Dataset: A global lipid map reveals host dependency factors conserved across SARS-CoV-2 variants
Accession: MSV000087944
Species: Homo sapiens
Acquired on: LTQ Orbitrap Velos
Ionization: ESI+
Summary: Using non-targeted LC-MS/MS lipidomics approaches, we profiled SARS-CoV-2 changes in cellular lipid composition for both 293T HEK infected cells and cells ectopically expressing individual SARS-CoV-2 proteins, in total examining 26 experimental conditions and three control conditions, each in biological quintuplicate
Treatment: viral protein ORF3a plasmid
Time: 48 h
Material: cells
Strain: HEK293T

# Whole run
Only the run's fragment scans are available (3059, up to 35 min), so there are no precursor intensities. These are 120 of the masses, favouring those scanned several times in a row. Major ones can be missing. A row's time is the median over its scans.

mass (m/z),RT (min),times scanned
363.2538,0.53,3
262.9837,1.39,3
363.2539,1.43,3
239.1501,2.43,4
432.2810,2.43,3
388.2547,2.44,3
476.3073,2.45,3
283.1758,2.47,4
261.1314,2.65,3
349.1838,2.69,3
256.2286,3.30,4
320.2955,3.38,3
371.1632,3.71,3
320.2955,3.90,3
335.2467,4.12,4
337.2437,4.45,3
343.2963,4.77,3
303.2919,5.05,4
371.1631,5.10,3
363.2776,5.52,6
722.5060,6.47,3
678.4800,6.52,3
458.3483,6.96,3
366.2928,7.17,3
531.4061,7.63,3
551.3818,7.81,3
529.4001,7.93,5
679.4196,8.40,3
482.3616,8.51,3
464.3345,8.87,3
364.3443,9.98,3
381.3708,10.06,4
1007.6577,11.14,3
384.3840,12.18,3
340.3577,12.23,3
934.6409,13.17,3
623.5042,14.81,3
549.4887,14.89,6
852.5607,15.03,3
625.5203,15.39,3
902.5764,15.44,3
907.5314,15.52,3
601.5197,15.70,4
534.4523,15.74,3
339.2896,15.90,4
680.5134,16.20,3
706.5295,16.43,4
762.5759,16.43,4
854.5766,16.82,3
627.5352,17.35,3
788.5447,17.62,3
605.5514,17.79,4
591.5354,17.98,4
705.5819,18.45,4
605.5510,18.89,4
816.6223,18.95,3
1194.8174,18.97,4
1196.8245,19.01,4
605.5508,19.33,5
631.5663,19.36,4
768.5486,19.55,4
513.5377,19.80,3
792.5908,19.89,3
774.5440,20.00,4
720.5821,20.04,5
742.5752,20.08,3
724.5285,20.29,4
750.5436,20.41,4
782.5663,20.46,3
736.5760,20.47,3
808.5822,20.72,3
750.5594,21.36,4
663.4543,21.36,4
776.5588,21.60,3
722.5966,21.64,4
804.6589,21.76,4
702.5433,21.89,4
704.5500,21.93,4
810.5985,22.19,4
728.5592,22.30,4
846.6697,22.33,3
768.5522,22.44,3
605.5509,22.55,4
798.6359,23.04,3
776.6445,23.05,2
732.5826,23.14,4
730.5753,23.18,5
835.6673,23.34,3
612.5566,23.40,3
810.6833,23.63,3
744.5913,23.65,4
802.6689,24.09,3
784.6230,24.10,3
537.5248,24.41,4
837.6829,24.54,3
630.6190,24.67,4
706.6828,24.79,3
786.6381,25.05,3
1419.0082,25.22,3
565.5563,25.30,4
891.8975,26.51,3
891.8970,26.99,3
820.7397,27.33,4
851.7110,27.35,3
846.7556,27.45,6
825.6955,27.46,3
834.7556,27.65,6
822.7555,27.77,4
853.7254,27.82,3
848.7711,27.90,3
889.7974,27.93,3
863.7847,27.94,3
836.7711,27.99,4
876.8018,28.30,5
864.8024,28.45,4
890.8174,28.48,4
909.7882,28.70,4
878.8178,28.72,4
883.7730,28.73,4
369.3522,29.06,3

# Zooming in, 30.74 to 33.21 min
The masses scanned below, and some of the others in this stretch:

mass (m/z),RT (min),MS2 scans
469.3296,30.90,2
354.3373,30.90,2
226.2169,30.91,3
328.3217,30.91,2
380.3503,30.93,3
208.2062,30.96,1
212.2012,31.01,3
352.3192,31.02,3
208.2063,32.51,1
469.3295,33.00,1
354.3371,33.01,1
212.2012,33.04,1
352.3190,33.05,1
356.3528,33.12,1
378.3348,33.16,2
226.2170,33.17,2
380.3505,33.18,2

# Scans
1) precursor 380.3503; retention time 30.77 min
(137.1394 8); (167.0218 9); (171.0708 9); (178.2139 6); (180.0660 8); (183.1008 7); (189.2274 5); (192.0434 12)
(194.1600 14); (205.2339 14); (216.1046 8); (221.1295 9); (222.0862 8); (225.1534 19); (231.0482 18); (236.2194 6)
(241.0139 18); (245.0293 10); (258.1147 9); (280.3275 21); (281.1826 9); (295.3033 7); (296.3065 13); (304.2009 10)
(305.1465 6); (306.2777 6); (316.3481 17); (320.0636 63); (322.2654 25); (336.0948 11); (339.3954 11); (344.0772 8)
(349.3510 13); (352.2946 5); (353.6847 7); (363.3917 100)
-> The ion is C22H47NNaO2+. Another ion of the same compound would help confirm this. Much of the strong signal is not assigned to this ion.

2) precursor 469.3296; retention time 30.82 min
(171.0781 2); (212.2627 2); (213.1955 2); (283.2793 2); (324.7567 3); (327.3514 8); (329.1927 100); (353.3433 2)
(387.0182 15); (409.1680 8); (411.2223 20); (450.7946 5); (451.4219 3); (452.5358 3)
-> Ion formula probably C28H46NaO4+. This scan alone may not settle the call. Much of the strong signal is not assigned to this ion.

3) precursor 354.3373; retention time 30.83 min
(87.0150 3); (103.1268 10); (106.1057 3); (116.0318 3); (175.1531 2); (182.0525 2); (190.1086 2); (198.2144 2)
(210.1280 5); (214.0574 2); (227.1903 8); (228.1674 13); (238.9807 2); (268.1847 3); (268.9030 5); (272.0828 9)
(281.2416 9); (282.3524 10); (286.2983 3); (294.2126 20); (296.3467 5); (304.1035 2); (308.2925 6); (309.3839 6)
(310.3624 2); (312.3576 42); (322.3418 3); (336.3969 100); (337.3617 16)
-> Ion formula probably C22H44NO2+. This scan alone may not settle the call. Much of the strong signal is not assigned to this ion.

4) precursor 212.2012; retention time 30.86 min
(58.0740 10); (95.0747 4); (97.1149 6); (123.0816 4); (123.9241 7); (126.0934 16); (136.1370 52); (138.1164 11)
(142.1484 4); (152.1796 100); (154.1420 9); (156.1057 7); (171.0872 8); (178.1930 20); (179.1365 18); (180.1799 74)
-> Ion formula probably C13H26NO+. This scan alone may not settle the call. Much of the strong signal is not assigned to this ion.

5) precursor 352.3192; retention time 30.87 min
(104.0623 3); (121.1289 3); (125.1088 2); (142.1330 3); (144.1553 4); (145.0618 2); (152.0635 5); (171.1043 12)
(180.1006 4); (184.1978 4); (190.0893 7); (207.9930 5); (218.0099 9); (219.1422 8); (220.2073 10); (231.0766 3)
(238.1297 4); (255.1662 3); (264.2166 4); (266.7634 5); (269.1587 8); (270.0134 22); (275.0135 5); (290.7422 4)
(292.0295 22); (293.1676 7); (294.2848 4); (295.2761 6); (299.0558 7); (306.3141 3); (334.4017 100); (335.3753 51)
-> Ion formula probably C20H43NNaO2+. Another ion of the same compound would help confirm this. Much of the strong signal is not assigned to this ion.

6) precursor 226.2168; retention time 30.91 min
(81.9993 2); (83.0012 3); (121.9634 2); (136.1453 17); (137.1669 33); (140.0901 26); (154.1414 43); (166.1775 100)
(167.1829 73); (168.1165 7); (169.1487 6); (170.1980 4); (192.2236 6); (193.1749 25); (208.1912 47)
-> Ion formula probably C14H28NO+. This scan alone may not settle the call. Much of the strong signal is not assigned to this ion.

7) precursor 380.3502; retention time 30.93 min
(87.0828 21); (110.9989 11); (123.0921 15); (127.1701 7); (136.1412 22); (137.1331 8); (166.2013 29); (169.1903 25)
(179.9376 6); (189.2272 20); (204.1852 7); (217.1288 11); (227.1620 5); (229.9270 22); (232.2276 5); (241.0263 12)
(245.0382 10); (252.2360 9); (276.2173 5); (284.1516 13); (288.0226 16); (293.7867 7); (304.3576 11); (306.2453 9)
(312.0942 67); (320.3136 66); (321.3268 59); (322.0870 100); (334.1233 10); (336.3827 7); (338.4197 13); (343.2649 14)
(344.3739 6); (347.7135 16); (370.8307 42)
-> Ion formula probably C22H47NNaO2+. Another ion of the same compound would help confirm this. Much of the strong signal is not assigned to this ion.

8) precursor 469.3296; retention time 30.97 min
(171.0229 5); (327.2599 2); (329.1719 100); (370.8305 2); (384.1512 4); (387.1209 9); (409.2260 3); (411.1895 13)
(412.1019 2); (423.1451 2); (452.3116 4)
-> Ion formula probably C28H46NaO4+. Class: Benzene and substituted derivatives.
Peak formulas, by exact mass: 329.1719 C18H26NaO4+

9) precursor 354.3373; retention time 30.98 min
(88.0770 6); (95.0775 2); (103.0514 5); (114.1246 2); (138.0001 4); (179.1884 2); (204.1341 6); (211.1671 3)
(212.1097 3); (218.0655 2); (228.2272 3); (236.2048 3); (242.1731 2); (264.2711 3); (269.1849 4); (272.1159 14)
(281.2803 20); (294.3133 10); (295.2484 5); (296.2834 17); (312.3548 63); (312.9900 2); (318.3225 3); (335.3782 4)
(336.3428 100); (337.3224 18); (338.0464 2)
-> Ion formula probably C22H44NO2+. This scan alone may not settle the call. Much of the strong signal is not assigned to this ion.

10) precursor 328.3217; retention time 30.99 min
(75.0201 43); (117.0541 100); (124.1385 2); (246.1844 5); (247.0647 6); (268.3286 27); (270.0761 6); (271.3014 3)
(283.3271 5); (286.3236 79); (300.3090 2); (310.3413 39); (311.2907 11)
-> Ion formula probably C20H42NO2+. Much of the strong signal is not assigned to this ion.

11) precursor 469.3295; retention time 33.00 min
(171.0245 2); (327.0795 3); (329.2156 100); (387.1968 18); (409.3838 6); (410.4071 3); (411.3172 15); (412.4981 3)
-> Ion formula probably C28H46NaO4+. This scan alone may not settle the call. Much of the strong signal is not assigned to this ion.

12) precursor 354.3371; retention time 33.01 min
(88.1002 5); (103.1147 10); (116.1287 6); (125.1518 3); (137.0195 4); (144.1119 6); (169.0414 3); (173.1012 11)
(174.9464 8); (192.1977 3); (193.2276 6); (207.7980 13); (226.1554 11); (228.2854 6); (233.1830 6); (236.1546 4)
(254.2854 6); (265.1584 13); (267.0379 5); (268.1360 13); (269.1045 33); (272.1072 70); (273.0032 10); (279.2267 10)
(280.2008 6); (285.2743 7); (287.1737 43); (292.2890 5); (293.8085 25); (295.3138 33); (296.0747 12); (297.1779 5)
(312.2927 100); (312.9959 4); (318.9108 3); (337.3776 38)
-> Ion formula probably C22H44NO2+. Much of the strong signal is not assigned to this ion.

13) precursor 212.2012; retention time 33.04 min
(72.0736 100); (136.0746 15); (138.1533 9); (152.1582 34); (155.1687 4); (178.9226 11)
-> Ion formula probably C13H26NO+. Much of the strong signal is not assigned to this ion.

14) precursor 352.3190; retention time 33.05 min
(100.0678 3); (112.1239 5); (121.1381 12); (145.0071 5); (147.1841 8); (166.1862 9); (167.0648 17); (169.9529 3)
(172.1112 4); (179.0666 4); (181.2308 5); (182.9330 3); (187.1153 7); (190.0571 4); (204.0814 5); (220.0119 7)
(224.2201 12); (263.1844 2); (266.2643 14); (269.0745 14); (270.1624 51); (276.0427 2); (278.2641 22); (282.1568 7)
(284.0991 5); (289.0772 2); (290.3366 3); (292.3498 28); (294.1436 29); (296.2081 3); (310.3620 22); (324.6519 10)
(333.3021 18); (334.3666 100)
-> Ion formula probably C20H43NNaO2+. Another ion of the same compound would help confirm this. Much of the strong signal is not assigned to this ion.

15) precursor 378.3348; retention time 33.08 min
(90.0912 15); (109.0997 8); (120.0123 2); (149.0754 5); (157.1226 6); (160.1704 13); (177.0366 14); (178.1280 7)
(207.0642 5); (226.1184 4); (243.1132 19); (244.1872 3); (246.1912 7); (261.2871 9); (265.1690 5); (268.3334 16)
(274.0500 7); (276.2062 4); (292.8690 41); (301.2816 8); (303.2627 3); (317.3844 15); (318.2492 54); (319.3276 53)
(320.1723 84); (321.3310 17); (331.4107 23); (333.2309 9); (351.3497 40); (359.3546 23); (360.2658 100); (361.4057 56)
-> The ion is C22H45NNaO2+. Another ion of the same compound would help confirm this. Much of the strong signal is not assigned to this ion.

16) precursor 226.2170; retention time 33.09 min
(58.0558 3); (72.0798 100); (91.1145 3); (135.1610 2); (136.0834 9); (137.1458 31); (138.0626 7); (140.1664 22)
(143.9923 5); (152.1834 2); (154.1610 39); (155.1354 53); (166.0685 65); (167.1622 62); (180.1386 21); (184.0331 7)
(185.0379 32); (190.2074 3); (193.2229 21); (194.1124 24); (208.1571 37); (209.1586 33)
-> Ion formula probably C14H28NO+. This scan alone may not settle the call. Much of the strong signal is not assigned to this ion.

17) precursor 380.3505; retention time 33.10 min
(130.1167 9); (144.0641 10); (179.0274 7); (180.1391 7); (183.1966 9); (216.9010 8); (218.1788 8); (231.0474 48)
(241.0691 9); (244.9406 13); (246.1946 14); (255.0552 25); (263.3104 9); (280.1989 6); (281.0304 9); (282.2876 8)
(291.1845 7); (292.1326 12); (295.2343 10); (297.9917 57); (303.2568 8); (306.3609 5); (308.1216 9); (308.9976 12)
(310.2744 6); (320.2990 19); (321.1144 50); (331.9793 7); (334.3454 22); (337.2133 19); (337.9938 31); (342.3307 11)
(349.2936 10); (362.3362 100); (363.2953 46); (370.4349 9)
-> The ion is C22H47NNaO2+. Another ion of the same compound would help confirm this.

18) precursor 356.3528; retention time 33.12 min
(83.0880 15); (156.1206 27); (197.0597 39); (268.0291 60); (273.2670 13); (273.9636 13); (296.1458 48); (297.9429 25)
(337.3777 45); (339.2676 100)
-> Ion formula probably C22H46NO2+. Much of the strong signal is not assigned to this ion.

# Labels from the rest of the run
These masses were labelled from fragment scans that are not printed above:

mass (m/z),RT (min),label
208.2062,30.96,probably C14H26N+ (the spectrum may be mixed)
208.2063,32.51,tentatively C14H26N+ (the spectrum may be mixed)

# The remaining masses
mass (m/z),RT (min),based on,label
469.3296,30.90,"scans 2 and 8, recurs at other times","tentatively C28H46NaO4+ (the spectrum may be mixed) (perhaps background, or a peak's tail)"
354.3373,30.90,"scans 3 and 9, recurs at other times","tentatively C22H44NO2+ (the spectrum may be mixed) (perhaps background, or a peak's tail)"
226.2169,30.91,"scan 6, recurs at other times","tentatively C14H28NO+ (the spectrum may be mixed) (perhaps background, or a peak's tail)"
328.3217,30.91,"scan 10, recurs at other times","tentatively C20H42NO2+ (the spectrum may be mixed) (perhaps background, or a peak's tail)"
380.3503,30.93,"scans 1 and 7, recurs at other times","probably C22H47NNaO2+ (the spectrum may be mixed) (perhaps background, or a peak's tail)"
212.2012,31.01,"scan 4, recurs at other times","tentatively C13H26NO+ (the spectrum may be mixed) (perhaps background, or a peak's tail)"
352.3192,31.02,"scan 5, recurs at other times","tentatively C20H43NNaO2+ (the spectrum may be mixed) (perhaps background, or a peak's tail)"
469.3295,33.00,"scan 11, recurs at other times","tentatively C28H46NaO4+ (the spectrum may be mixed) (perhaps background, or a peak's tail)"
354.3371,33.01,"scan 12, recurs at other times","tentatively C22H44NO2+ (the spectrum may be mixed) (perhaps background, or a peak's tail)"
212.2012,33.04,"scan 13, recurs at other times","tentatively C13H26NO+ (the spectrum may be mixed) (perhaps background, or a peak's tail)"
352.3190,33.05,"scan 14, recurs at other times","tentatively C20H43NNaO2+ (the spectrum may be mixed) (perhaps background, or a peak's tail)"
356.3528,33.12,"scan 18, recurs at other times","tentatively C22H46NO2+ (the spectrum may be mixed) (perhaps background, or a peak's tail)"
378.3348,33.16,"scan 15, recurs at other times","probably C22H45NNaO2+ (the spectrum may be mixed) (perhaps background, or a peak's tail)"
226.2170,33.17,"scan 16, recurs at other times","tentatively C14H28NO+ (the spectrum may be mixed) (perhaps background, or a peak's tail)"
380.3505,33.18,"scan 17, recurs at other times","probably C22H47NNaO2+ (perhaps background, or a peak's tail)"